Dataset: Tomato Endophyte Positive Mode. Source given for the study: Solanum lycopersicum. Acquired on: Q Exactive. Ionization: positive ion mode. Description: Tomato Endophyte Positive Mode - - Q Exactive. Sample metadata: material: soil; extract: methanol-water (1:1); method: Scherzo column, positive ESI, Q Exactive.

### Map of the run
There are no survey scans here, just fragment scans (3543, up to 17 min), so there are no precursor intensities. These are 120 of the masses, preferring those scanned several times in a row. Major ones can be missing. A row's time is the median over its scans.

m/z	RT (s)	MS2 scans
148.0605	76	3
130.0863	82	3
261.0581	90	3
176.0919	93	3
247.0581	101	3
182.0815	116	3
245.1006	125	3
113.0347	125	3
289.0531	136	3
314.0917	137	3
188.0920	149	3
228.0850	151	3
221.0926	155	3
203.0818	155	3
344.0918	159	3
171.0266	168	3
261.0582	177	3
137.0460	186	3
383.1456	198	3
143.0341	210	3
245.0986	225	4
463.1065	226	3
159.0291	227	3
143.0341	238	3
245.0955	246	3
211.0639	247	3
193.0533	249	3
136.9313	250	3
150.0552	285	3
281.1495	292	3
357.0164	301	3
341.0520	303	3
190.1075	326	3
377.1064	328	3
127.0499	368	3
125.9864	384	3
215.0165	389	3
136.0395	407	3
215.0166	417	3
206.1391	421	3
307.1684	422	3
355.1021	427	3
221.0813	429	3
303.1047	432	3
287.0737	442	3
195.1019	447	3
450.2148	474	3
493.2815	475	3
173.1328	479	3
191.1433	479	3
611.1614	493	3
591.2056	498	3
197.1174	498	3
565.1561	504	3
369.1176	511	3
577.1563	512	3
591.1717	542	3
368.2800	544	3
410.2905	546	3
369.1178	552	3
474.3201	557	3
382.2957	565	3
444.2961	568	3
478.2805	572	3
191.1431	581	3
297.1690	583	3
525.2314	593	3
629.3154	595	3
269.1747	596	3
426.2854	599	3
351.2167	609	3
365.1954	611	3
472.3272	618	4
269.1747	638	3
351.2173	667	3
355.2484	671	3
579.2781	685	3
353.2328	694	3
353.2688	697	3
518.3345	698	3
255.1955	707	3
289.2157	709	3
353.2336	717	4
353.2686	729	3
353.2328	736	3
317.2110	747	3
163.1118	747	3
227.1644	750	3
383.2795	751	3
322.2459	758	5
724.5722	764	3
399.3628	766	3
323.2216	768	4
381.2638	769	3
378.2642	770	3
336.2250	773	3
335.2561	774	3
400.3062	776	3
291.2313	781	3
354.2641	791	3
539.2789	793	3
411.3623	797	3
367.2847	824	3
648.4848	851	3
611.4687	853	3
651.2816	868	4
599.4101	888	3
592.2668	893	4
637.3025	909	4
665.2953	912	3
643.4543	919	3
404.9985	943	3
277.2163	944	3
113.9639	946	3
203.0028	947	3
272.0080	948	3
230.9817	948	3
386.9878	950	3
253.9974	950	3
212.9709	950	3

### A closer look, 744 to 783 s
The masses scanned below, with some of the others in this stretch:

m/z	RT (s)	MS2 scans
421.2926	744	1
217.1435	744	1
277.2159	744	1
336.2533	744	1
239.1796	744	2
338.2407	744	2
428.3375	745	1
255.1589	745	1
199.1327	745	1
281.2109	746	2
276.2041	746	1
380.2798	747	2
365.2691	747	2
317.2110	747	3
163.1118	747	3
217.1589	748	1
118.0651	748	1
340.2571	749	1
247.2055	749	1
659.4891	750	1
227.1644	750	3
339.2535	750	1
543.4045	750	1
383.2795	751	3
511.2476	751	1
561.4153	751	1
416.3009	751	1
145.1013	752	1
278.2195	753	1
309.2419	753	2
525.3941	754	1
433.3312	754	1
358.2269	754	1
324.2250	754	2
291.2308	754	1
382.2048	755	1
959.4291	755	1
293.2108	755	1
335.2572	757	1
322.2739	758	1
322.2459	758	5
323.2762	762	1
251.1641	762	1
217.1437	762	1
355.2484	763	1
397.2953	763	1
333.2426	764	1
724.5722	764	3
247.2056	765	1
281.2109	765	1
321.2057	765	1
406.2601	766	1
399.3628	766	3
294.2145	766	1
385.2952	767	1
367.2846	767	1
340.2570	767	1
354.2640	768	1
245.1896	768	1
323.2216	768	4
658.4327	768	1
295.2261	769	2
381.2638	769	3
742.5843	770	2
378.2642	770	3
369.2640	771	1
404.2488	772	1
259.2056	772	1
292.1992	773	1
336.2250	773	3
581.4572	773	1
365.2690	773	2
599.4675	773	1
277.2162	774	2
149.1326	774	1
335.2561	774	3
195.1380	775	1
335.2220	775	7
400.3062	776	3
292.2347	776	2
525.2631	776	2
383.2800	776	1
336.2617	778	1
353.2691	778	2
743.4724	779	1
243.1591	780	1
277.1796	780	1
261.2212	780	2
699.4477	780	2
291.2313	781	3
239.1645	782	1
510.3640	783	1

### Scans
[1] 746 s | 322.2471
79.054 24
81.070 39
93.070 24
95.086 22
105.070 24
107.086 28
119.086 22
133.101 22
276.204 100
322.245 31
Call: Composition C20H33O3+; not identified further. The selected precursor is its M+1 isotope peak. Confidence 0.95.

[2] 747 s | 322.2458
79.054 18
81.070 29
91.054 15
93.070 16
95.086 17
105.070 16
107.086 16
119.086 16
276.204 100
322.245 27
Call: Ion C20H33O3+, likely [M+H]+ of C20H32O3; structure open. The selected precursor is its M+1 isotope peak. Confidence 0.71.

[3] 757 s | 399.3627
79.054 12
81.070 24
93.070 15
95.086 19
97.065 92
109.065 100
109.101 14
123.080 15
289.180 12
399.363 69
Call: [M+H]+ of C28H46O; best candidate, uncertain: campest-4-en-3-one, CC(C)C(C)CCC(C)C1CCC2C3CCC4=CC(=O)CCC4(C)C3CCC12C. Confidence 0.67. Likely class: Steroids and steroid derivatives.
Structure candidates for C28H46O [M+H]+, most likely first: campest-4-en-3-one, CC(C)C(C)CCC(C)C1CCC2C3CCC4=CC(=O)CCC4(C)C3CCC12C 67%; CCC(C)CCCC(C)C1CCC2C3CCC4=CC(=O)CCC4(C)C3CCC12C 3%; none of these 30%
Peak assignments: 79.054 C6H7+; 81.070 C6H9+; 93.070 C7H9+; 95.086 C7H11+; 97.065 C6H9O+; 109.065 C7H9O+; 109.101 C8H13+; 123.080 C8H11O+; 399.363 precursor

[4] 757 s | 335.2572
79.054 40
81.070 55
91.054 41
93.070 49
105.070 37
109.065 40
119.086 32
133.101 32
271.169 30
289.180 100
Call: Tentative composition C21H35O3+. Confidence 0.78.
Peak assignments: 79.054 C6H7+; 81.070 C6H9+; 91.054 C7H7+; 93.070 C7H9+; 105.070 C8H9+; 109.065 C7H9O+; 119.086 C9H11+; 133.101 C10H13+

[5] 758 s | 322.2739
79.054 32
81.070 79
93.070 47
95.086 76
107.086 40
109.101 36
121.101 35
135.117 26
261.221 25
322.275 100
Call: Tentatively the lipid NAE 18:3 (C20H35NO2, [M+H]+). Confidence 0.58.
Peak assignments: 79.054 C6H7+; 81.070 C6H9+; 93.070 C7H9+; 95.086 C7H11+; 107.086 C8H11+; 109.101 C8H13+; 121.101 C9H13+; 135.117 C10H15+; 261.221 C18H29O+ (loss of C2H7NO); 322.275 precursor

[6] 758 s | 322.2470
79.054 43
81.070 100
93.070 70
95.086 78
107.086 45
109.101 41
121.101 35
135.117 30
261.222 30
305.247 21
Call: Fragments with one fitting formula: 135.117 C10H15+, 121.101 C9H13+, 109.101 C8H13+, 107.086 C8H11+, 95.086 C7H11+, 93.070 C7H9+, 81.070 C6H9+, 79.054 C6H7+.

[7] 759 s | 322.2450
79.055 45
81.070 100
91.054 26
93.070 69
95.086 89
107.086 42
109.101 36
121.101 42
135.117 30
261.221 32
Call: Fragments with one fitting formula: 121.101 C9H13+, 109.101 C8H13+, 107.086 C8H11+, 95.086 C7H11+, 93.070 C7H9+, 91.054 C7H7+, 81.070 C6H9+, 79.055 C6H7+. Possible markers: 91.054 (benzyl or tropylium).

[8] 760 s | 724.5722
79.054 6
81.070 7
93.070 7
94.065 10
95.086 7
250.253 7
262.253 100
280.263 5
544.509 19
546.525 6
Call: Likely the lipid HexCer 36:3;O2 (C42H77NO8, [M+H]+). Confidence 0.73.
Peak assignments: 79.054 C6H7+; 81.070 C6H9+; 93.070 C7H9+; 94.065 C6H8N+; 95.086 C7H11+; 250.253 C17H32N+; 262.253 C18H32N+; 280.263 C18H34NO+; 544.509 C36H66NO2+; 546.525 C36H68NO2+

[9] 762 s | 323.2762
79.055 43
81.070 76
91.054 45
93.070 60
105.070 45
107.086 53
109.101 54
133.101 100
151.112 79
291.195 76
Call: Fragments with one fitting formula: 109.101 C8H13+, 107.086 C8H11+, 105.070 C8H9+, 93.070 C7H9+, 91.054 C7H7+, 81.070 C6H9+, 79.055 C6H7+. Possible markers: 91.054 (benzyl or tropylium).

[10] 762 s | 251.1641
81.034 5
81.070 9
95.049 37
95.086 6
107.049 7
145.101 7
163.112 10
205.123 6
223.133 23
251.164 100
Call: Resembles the [M+H-H2O]+ spectrum of FA 18:3;O2 (m/z 293.2111); the precursor differs by -C3H6. 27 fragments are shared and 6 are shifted. Ion formula C15H23O3+. Treat the relationship as a lead only.
Peak assignments: 81.034 C5H5O+; 81.070 C6H9+; 95.049 C6H7O+; 95.086 C7H11+; 107.049 C7H7O+; 145.101 C11H13+; 163.112 C11H15O+ (loss of C4H8O2); 205.123 C13H17O2+ (loss of C2H6O); 223.133 C13H19O3+ (loss of C2H4); 251.164 precursor

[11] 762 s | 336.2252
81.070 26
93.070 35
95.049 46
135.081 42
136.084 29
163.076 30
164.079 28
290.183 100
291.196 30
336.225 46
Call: Ion C20H31O4+, likely [M+H]+ of C20H30O4; structure open. The selected precursor is its M+1 isotope peak. Confidence 0.78.

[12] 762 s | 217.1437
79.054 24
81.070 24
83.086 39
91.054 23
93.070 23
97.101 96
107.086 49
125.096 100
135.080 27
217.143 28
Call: Composition C11H21O4+; not identified further. Confidence 1.00.
Peak assignments: 79.054 C6H7+; 81.070 C6H9+; 83.086 C6H11+; 91.054 C7H7+; 93.070 C7H9+; 97.101 C7H13+; 107.086 C8H11+; 125.096 C8H13O+ (loss of C3H8O3); 135.080 C9H11O+; 217.143 precursor

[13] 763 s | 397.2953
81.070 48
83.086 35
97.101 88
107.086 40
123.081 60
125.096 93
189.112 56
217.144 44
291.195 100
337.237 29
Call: Tentative composition C23H41O5+. Another ion of the same compound would help confirm this. Confidence 0.74.
Peak assignments: 81.070 C6H9+; 83.086 C6H11+; 97.101 C7H13+; 107.086 C8H11+; 123.081 C8H11O+; 125.096 C8H13O+; 189.112 C9H17O4+; 217.144 C11H21O4+; 337.237 C20H33O4+ (loss of C3H8O)

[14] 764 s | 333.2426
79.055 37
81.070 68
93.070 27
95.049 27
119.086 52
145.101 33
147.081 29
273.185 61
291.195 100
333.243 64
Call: Composition C21H33O3+; not identified further. Confidence 1.00.
Peak assignments: 79.055 C6H7+; 81.070 C6H9+; 93.070 C7H9+; 95.049 C6H7O+; 119.086 C9H11+; 145.101 C11H13+; 147.081 C10H11O+; 273.185 C18H25O2+ (loss of C3H8O); 291.195 C18H27O3+ (loss of C3H6); 333.243 precursor

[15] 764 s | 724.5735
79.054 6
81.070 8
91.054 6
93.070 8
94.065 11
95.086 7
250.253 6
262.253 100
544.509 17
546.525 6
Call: Likely the lipid HexCer 36:3;O2 (C42H77NO8, [M+H]+). Confidence 0.73.
Peak assignments: 79.054 C6H7+; 81.070 C6H9+; 91.054 C7H7+; 93.070 C7H9+; 94.065 C6H8N+; 95.086 C7H11+; 250.253 C17H32N+; 262.253 C18H32N+; 544.509 C36H66NO2+; 546.525 C36H68NO2+

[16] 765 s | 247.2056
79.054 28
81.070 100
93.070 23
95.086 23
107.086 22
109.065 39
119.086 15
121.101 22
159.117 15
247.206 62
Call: Composition C17H27O+; not identified further. Confidence 1.00.
Peak assignments: 79.054 C6H7+; 81.070 C6H9+; 93.070 C7H9+; 95.086 C7H11+; 107.086 C8H11+; 109.065 C7H9O+; 119.086 C9H11+; 121.101 C9H13+; 159.117 C12H15+ (loss of C5H12O); 247.206 precursor

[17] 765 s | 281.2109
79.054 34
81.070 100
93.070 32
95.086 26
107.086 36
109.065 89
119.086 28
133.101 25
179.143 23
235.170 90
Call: Ion C17H29O3+, likely [M+H]+ of C17H28O3; structure open. Confidence 0.89.
Peak assignments: 79.054 C6H7+; 81.070 C6H9+; 93.070 C7H9+; 95.086 C7H11+; 107.086 C8H11+; 109.065 C7H9O+; 119.086 C9H11+; 133.101 C10H13+; 179.143 C12H19O+; 235.170 C15H23O2+ (loss of C2H6O)

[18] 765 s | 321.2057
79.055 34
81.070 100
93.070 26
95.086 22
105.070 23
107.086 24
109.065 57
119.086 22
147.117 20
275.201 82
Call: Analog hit: FA 18:2;O3 | [M+H-2H2O]+ | delta +27.9949 | +CO. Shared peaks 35, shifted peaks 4. That gives C19H29O4+. The scaffold is a hypothesis.
Peak assignments: 79.055 C6H7+; 81.070 C6H9+; 93.070 C7H9+; 95.086 C7H11+; 105.070 C8H9+; 107.086 C8H11+; 109.065 C7H9O+; 119.086 C9H11+; 147.117 C11H15+; 275.201 C18H27O2+ (loss of CH2O2)

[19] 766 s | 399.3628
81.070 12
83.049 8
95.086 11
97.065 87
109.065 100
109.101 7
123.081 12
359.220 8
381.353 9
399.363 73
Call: [M+H]+ of C28H46O; best candidate, uncertain: campest-4-en-3-one, CC(C)C(C)CCC(C)C1CCC2C3CCC4=CC(=O)CCC4(C)C3CCC12C. Confidence 0.70. Likely class: Steroids and steroid derivatives.
Structure candidates for C28H46O [M+H]+, most likely first: campest-4-en-3-one, CC(C)C(C)CCC(C)C1CCC2C3CCC4=CC(=O)CCC4(C)C3CCC12C 70%; CCC(C)CCCC(C)C1CCC2C3CCC4=CC(=O)CCC4(C)C3CCC12C 3%; none of these 27%
Peak assignments: 81.070 C6H9+; 83.049 C5H7O+; 95.086 C7H11+; 97.065 C6H9O+; 109.065 C7H9O+; 109.101 C8H13+; 123.081 C8H11O+; 381.353 C28H45+ (loss of H2O); 399.363 precursor

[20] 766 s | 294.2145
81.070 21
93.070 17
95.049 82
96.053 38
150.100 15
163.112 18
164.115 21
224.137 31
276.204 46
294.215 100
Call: Tentatively the lipid FA 16:4;O ethyl ester (C18H28O3, [M+H]+). The selected precursor is its M+1 isotope peak. Confidence 0.71.

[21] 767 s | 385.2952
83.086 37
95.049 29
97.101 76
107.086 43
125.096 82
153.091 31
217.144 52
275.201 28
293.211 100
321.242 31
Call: Tentative composition C22H41O5+. Confidence 0.66.
Peak assignments: 83.086 C6H11+; 95.049 C6H7O+; 97.101 C7H13+; 107.086 C8H11+; 125.096 C8H13O+; 153.091 C9H13O2+; 217.144 C11H21O4+; 321.242 C20H33O3+

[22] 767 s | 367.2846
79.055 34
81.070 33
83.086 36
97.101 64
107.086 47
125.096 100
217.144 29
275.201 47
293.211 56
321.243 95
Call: Ion C22H39O4+, likely [M+H]+ of C22H38O4; structure open. Confidence 0.71.
Peak assignments: 79.055 C6H7+; 81.070 C6H9+; 83.086 C6H11+; 97.101 C7H13+; 107.086 C8H11+; 125.096 C8H13O+; 217.144 C11H21O4+; 293.211 C18H29O3+ (loss of C4H10O); 321.243 C20H33O3+ (loss of C2H6O)

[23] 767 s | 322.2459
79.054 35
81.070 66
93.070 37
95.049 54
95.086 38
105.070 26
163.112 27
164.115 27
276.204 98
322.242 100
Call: Ion C20H33O3+, likely [M+H]+ of C20H32O3; structure open. The selected precursor is its M+1 isotope peak. Confidence 0.73.

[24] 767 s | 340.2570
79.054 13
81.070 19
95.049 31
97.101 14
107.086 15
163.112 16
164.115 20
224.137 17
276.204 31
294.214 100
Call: Composition C20H35O4+; not identified further. The selected precursor is its M+1 isotope peak.

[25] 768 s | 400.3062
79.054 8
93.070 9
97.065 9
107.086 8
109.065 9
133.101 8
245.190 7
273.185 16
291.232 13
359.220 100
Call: Ion C22H42NO5+, likely [M+NH4]+ of C22H38O5; structure open. Much of the strong signal is not assigned to this ion.

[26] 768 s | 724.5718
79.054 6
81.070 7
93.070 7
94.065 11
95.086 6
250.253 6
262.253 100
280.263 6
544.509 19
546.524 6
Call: Likely the lipid HexCer 36:3;O2 (C42H77NO8, [M+H]+). Confidence 0.73.
Peak assignments: 79.054 C6H7+; 81.070 C6H9+; 93.070 C7H9+; 94.065 C6H8N+; 95.086 C7H11+; 250.253 C17H32N+; 262.253 C18H32N+; 280.263 C18H34NO+; 544.509 C36H66NO2+; 546.524 C36H68NO2+

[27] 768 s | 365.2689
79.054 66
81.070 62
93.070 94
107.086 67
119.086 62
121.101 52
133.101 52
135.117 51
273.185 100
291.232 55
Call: Elutes with scan 25, and the two masses fit one molecule, C22H38O5, as [M+NH4]+ there and [M+H-H2O]+ here. The ion is then C22H37O4+.
Peak assignments: 79.054 C6H7+; 81.070 C6H9+; 93.070 C7H9+; 107.086 C8H11+; 119.086 C9H11+; 121.101 C9H13+; 133.101 C10H13+; 135.117 C10H15+; 291.232 C19H31O2+ (loss of C3H6O2)

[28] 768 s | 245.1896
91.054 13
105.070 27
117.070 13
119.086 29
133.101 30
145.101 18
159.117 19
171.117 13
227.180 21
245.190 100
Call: Elutes with scan 17, and together they fit one molecule, C17H28O3, as [M+H]+ there and [M+H-2H2O]+ here. The ion is then C17H25O+.
Peak assignments: 91.054 C7H7+; 105.070 C8H9+; 117.070 C9H9+; 119.086 C9H11+; 133.101 C10H13+; 145.101 C11H13+; 159.117 C12H15+ (loss of C5H10O); 171.117 C13H15+ (loss of C4H10O); 227.180 C17H23+ (loss of H2O); 245.190 precursor

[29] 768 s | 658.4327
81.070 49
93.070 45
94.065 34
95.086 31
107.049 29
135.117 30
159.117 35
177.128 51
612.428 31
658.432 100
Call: Mass differences fit CH2O2 to 612.428. Formula candidates: C38H60NO8+, score 0.89. The first would be C38H59NO8 as [M+H]+. Assuming C38H60NO8+: fragment formulas: 612.428 C37H58NO6+, 177.128 C12H17O+, 159.117 C12H15+, 135.117 C10H15+, 107.049 C7H7O+, 95.086 C7H11+, 94.065 C6H8N+, 93.070 C7H9+, 81.070 C6H9+.

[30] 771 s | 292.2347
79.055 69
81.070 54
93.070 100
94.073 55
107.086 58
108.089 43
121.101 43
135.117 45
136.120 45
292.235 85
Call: Composition C19H31O2+; not identified further. The selected precursor is its M+1 isotope peak. Confidence 0.97.

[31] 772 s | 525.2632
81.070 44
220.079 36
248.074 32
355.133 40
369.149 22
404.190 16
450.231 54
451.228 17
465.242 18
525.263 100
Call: Tentative composition C26H41N2O7S+. Confidence 0.61.
Peak assignments: 81.070 C6H9+; 220.079 C12H14NOS+; 248.074 C13H14NO2S+; 355.133 C16H23N2O5S+; 369.149 C17H25N2O5S+; 404.190 C22H30NO4S+; 450.231 C24H36NO5S+ (loss of C2H5NO2); 451.228 C23H35N2O5S+ (loss of C3H6O2); 465.242 C24H37N2O5S+ (loss of C2H4O2); 525.263 precursor

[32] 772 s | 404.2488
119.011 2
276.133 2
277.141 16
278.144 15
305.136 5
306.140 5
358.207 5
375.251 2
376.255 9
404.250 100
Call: Mass differences fit CO to 376.255, C2H6O to 358.207.

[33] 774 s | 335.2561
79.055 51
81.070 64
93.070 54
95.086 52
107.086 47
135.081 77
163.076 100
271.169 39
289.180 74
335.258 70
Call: Tentatively the lipid MG 18:3 (C21H36O4, [M+H-H2O]+). Confidence 0.63.
Peak assignments: 79.055 C6H7+; 81.070 C6H9+; 93.070 C7H9+; 95.086 C7H11+; 107.086 C8H11+; 135.081 C9H11O+; 163.076 C10H11O2+; 335.258 precursor

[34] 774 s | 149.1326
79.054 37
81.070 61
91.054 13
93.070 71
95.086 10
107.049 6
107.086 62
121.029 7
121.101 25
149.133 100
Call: Composition C11H17+; not identified further. Confidence 1.00.
Peak assignments: 79.054 C6H7+ (loss of C5H10); 81.070 C6H9+ (loss of C5H8); 91.054 C7H7+ (loss of C4H10); 93.070 C7H9+ (loss of C4H8); 95.086 C7H11+ (loss of C4H6); 107.086 C8H11+ (loss of C3H6); 121.101 C9H13+ (loss of C2H4); 149.133 precursor

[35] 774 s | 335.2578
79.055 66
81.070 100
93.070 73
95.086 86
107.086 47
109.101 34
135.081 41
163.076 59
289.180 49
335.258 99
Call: Tentatively the lipid MG 18:3 (C21H36O4, [M+H-H2O]+). Confidence 0.66.
Peak assignments: 79.055 C6H7+; 81.070 C6H9+; 93.070 C7H9+; 95.086 C7H11+; 107.086 C8H11+; 109.101 C8H13+; 135.081 C9H11O+; 163.076 C10H11O2+; 335.258 precursor

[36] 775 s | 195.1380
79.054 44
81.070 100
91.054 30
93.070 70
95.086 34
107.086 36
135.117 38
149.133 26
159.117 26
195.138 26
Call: Composition C12H19O2+; not identified further. Possibly formed in the source. Confidence 1.00.
Peak assignments: 79.054 C6H7+; 81.070 C6H9+; 91.054 C7H7+; 93.070 C7H9+; 95.086 C7H11+; 107.086 C8H11+ (loss of C4H8O2); 135.117 C10H15+ (loss of C2H4O2); 149.133 C11H17+ (loss of CH2O2); 159.117 C12H15+ (loss of 2 H2O); 195.138 precursor

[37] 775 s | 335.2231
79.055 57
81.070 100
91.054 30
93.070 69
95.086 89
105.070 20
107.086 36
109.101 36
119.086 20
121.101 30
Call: Composition C20H31O4+; not identified further. This scan alone may not settle the call. Confidence 0.96.
Peak assignments: 79.055 C6H7+; 81.070 C6H9+; 91.054 C7H7+; 93.070 C7H9+; 95.086 C7H11+; 105.070 C8H9+; 107.086 C8H11+; 109.101 C8H13+; 119.086 C9H11+; 121.101 C9H13+

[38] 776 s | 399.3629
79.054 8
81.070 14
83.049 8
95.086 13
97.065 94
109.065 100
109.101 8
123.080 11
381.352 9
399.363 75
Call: [M+H]+ of C28H46O; best candidate, uncertain: campest-4-en-3-one, CC(C)C(C)CCC(C)C1CCC2C3CCC4=CC(=O)CCC4(C)C3CCC12C. Confidence 0.70.
Structure candidates for C28H46O [M+H]+, most likely first: campest-4-en-3-one, CC(C)C(C)CCC(C)C1CCC2C3CCC4=CC(=O)CCC4(C)C3CCC12C 70%; CCC(C)CCCC(C)C1CCC2C3CCC4=CC(=O)CCC4(C)C3CCC12C 3%; none of these 27%
Peak assignments: 79.054 C6H7+; 81.070 C6H9+; 83.049 C5H7O+; 95.086 C7H11+; 97.065 C6H9O+; 109.065 C7H9O+; 109.101 C8H13+; 123.080 C8H11O+; 381.352 C28H45+ (loss of H2O); 399.363 precursor

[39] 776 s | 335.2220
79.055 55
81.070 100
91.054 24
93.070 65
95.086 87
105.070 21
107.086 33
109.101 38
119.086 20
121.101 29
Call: Composition C20H31O4+; not identified further. This scan alone may not settle the call. Confidence 0.97.
Peak assignments: 79.055 C6H7+; 81.070 C6H9+; 91.054 C7H7+; 93.070 C7H9+; 95.086 C7H11+; 105.070 C8H9+; 107.086 C8H11+; 109.101 C8H13+; 119.086 C9H11+; 121.101 C9H13+

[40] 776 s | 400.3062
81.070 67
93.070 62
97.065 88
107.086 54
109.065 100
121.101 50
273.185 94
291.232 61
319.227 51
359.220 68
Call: Ion C22H42NO5+, likely [M+NH4]+ of C22H38O5; structure open. Confidence 0.93.
Peak assignments: 81.070 C6H9+; 93.070 C7H9+; 97.065 C6H9O+; 107.086 C8H11+; 109.065 C7H9O+; 121.101 C9H13+; 291.232 C19H31O2+; 319.227 C20H31O3+

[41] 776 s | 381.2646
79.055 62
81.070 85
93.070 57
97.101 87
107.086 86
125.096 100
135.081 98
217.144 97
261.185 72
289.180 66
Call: Composition C22H37O5+; not identified further. Confidence 0.99.
Peak assignments: 79.055 C6H7+; 81.070 C6H9+; 93.070 C7H9+; 97.101 C7H13+; 107.086 C8H11+; 125.096 C8H13O+; 135.081 C9H11O+; 217.144 C11H21O4+; 261.185 C17H25O2+

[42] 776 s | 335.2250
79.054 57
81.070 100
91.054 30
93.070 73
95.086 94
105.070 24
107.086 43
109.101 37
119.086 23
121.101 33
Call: Formula candidates: C17H35O4S+, score 0.82. The first would be C17H34O4S as [M+H]+. Assuming C17H35O4S+: assigned ions: 121.101 C9H13+, 119.086 C9H11+, 109.101 C8H13+, 107.086 C8H11+, 105.070 C8H9+, 95.086 C7H11+, 93.070 C7H9+, 91.054 C7H7+, 81.070 C6H9+, 79.054 C6H7+.

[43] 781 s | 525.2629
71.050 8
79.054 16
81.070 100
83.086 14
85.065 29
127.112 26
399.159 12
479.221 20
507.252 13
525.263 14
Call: Mass differences fit H2O to 507.252, C2H6O to 479.221. Formula candidates: C26H41N2O7S+, score 0.53. The first would be C26H40N2O7S as [M+H]+. Assuming C26H41N2O7S+: fragments: 507.252 C26H39N2O6S+, 479.221 C24H35N2O6S+, 399.159 C18H27N2O6S+, 127.112 C8H15O+, 85.065 C5H9O+, 83.086 C6H11+, 81.070 C6H9+, 79.054 C6H7+, 71.050 C4H7O+.

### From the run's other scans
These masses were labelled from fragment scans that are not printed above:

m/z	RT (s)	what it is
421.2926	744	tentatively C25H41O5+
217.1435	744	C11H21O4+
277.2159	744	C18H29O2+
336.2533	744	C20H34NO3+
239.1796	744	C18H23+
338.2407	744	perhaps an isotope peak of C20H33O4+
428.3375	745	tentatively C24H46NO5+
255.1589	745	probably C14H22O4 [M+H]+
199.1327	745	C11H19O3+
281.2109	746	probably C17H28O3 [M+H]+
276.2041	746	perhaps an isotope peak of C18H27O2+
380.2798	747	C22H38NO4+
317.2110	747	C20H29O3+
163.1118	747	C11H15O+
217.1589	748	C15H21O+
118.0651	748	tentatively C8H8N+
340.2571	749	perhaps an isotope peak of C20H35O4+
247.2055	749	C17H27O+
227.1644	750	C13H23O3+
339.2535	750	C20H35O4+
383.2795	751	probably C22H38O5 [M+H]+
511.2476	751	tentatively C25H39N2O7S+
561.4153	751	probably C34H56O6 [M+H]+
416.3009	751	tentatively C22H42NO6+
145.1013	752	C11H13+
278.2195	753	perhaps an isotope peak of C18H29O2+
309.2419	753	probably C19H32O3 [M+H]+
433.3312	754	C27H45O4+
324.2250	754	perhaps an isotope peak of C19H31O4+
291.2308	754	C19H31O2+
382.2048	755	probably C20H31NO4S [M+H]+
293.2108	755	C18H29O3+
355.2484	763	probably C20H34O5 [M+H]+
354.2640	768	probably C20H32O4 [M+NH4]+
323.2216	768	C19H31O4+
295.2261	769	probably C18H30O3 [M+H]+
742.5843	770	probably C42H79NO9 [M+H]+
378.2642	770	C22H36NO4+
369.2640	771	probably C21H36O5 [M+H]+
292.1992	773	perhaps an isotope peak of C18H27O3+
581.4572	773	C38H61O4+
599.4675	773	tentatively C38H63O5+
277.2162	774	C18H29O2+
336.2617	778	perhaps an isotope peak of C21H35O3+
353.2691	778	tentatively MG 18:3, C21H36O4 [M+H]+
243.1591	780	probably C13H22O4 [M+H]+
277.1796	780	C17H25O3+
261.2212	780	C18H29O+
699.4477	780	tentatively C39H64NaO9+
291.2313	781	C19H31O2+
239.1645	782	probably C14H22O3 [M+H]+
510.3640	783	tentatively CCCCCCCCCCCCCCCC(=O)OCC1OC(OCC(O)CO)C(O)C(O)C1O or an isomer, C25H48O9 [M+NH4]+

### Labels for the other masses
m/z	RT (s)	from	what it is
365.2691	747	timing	probably [M+H-H2O]+ of the molecule that gives 383.2795 (C22H38O5)
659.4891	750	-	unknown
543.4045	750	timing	probably [M+H-H2O]+ of the molecule that gives 561.4153 (C34H56O6)
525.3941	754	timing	probably [M+H-2H2O]+ of the molecule that gives 561.4153 (C34H56O6)
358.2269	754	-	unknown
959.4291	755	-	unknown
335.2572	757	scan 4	tentatively C21H35O3+
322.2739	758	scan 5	tentatively NAE 18:3, C20H35NO2 [M+H]+
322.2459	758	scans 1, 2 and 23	perhaps an isotope peak of C20H33O3+
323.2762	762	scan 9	unknown
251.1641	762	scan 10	C15H23O3+
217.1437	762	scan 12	C11H21O4+
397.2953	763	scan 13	tentatively C23H41O5+
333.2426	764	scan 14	C21H33O3+
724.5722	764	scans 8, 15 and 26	likely HexCer 36:3;O2, C42H77NO8 [M+H]+
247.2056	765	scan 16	C17H27O+
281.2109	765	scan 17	probably C17H28O3 [M+H]+
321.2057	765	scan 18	C19H29O4+
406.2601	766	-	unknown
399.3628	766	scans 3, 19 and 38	tentatively campest-4-en-3-one, C28H46O [M+H]+
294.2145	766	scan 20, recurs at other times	perhaps an isotope peak of C18H29O3+ (perhaps background, or a peak's tail)
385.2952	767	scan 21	tentatively C22H41O5+
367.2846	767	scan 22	probably C22H38O4 [M+H]+
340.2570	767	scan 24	perhaps an isotope peak of C20H35O4+
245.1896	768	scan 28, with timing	probably [M+H-2H2O]+ of the molecule that gives 281.2109 (C17H28O3)
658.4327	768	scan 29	unknown
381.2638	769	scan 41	C22H37O5+
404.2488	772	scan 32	unknown
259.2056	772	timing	probably [M+H-2H2O]+ of the molecule that gives 295.2261 (C18H30O3)
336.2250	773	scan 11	perhaps an isotope peak of C20H31O4+
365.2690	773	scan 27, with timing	probably [M+H-H2O]+ of the molecule that gives 400.3062 (C22H38O5)
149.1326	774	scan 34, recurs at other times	C11H17+ (perhaps background, or a peak's tail)
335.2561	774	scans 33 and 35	tentatively MG 18:3, C21H36O4 [M+H-H2O]+
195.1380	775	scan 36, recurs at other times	C12H19O2+ (perhaps background, or a peak's tail)
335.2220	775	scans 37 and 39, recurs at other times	probably C20H31O4+ (perhaps background, or a peak's tail)
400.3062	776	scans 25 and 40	probably C22H38O5 [M+NH4]+ (the spectrum may be mixed)
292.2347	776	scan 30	perhaps an isotope peak of C19H31O2+
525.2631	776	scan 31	tentatively C26H41N2O7S+
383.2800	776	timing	probably [M+H]+ of the molecule that gives 400.3062 (C22H38O5)
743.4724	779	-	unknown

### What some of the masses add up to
- At 751 s, 2 masses probably come from one molecule, C22H38O5: 383.2795 [M+H]+ and 365.2691 [M+H-H2O]+.
- At 751 s, 3 masses probably come from one molecule, C34H56O6: 561.4153 [M+H]+, 543.4045 [M+H-H2O]+ and 525.3941 [M+H-2H2O]+.
- At 765 s, 2 masses probably come from one molecule, C17H28O3: 281.2109 [M+H]+ and 245.1896 [M+H-2H2O]+.
- At 769 s, 2 masses probably come from one molecule, C18H30O3: 295.2261 [M+H]+ and 259.2056 [M+H-2H2O]+.
- At 776 s, 3 masses probably come from one molecule, C22H38O5: 400.3062 [M+NH4]+, 383.2800 [M+H]+ and 365.2690 [M+H-H2O]+.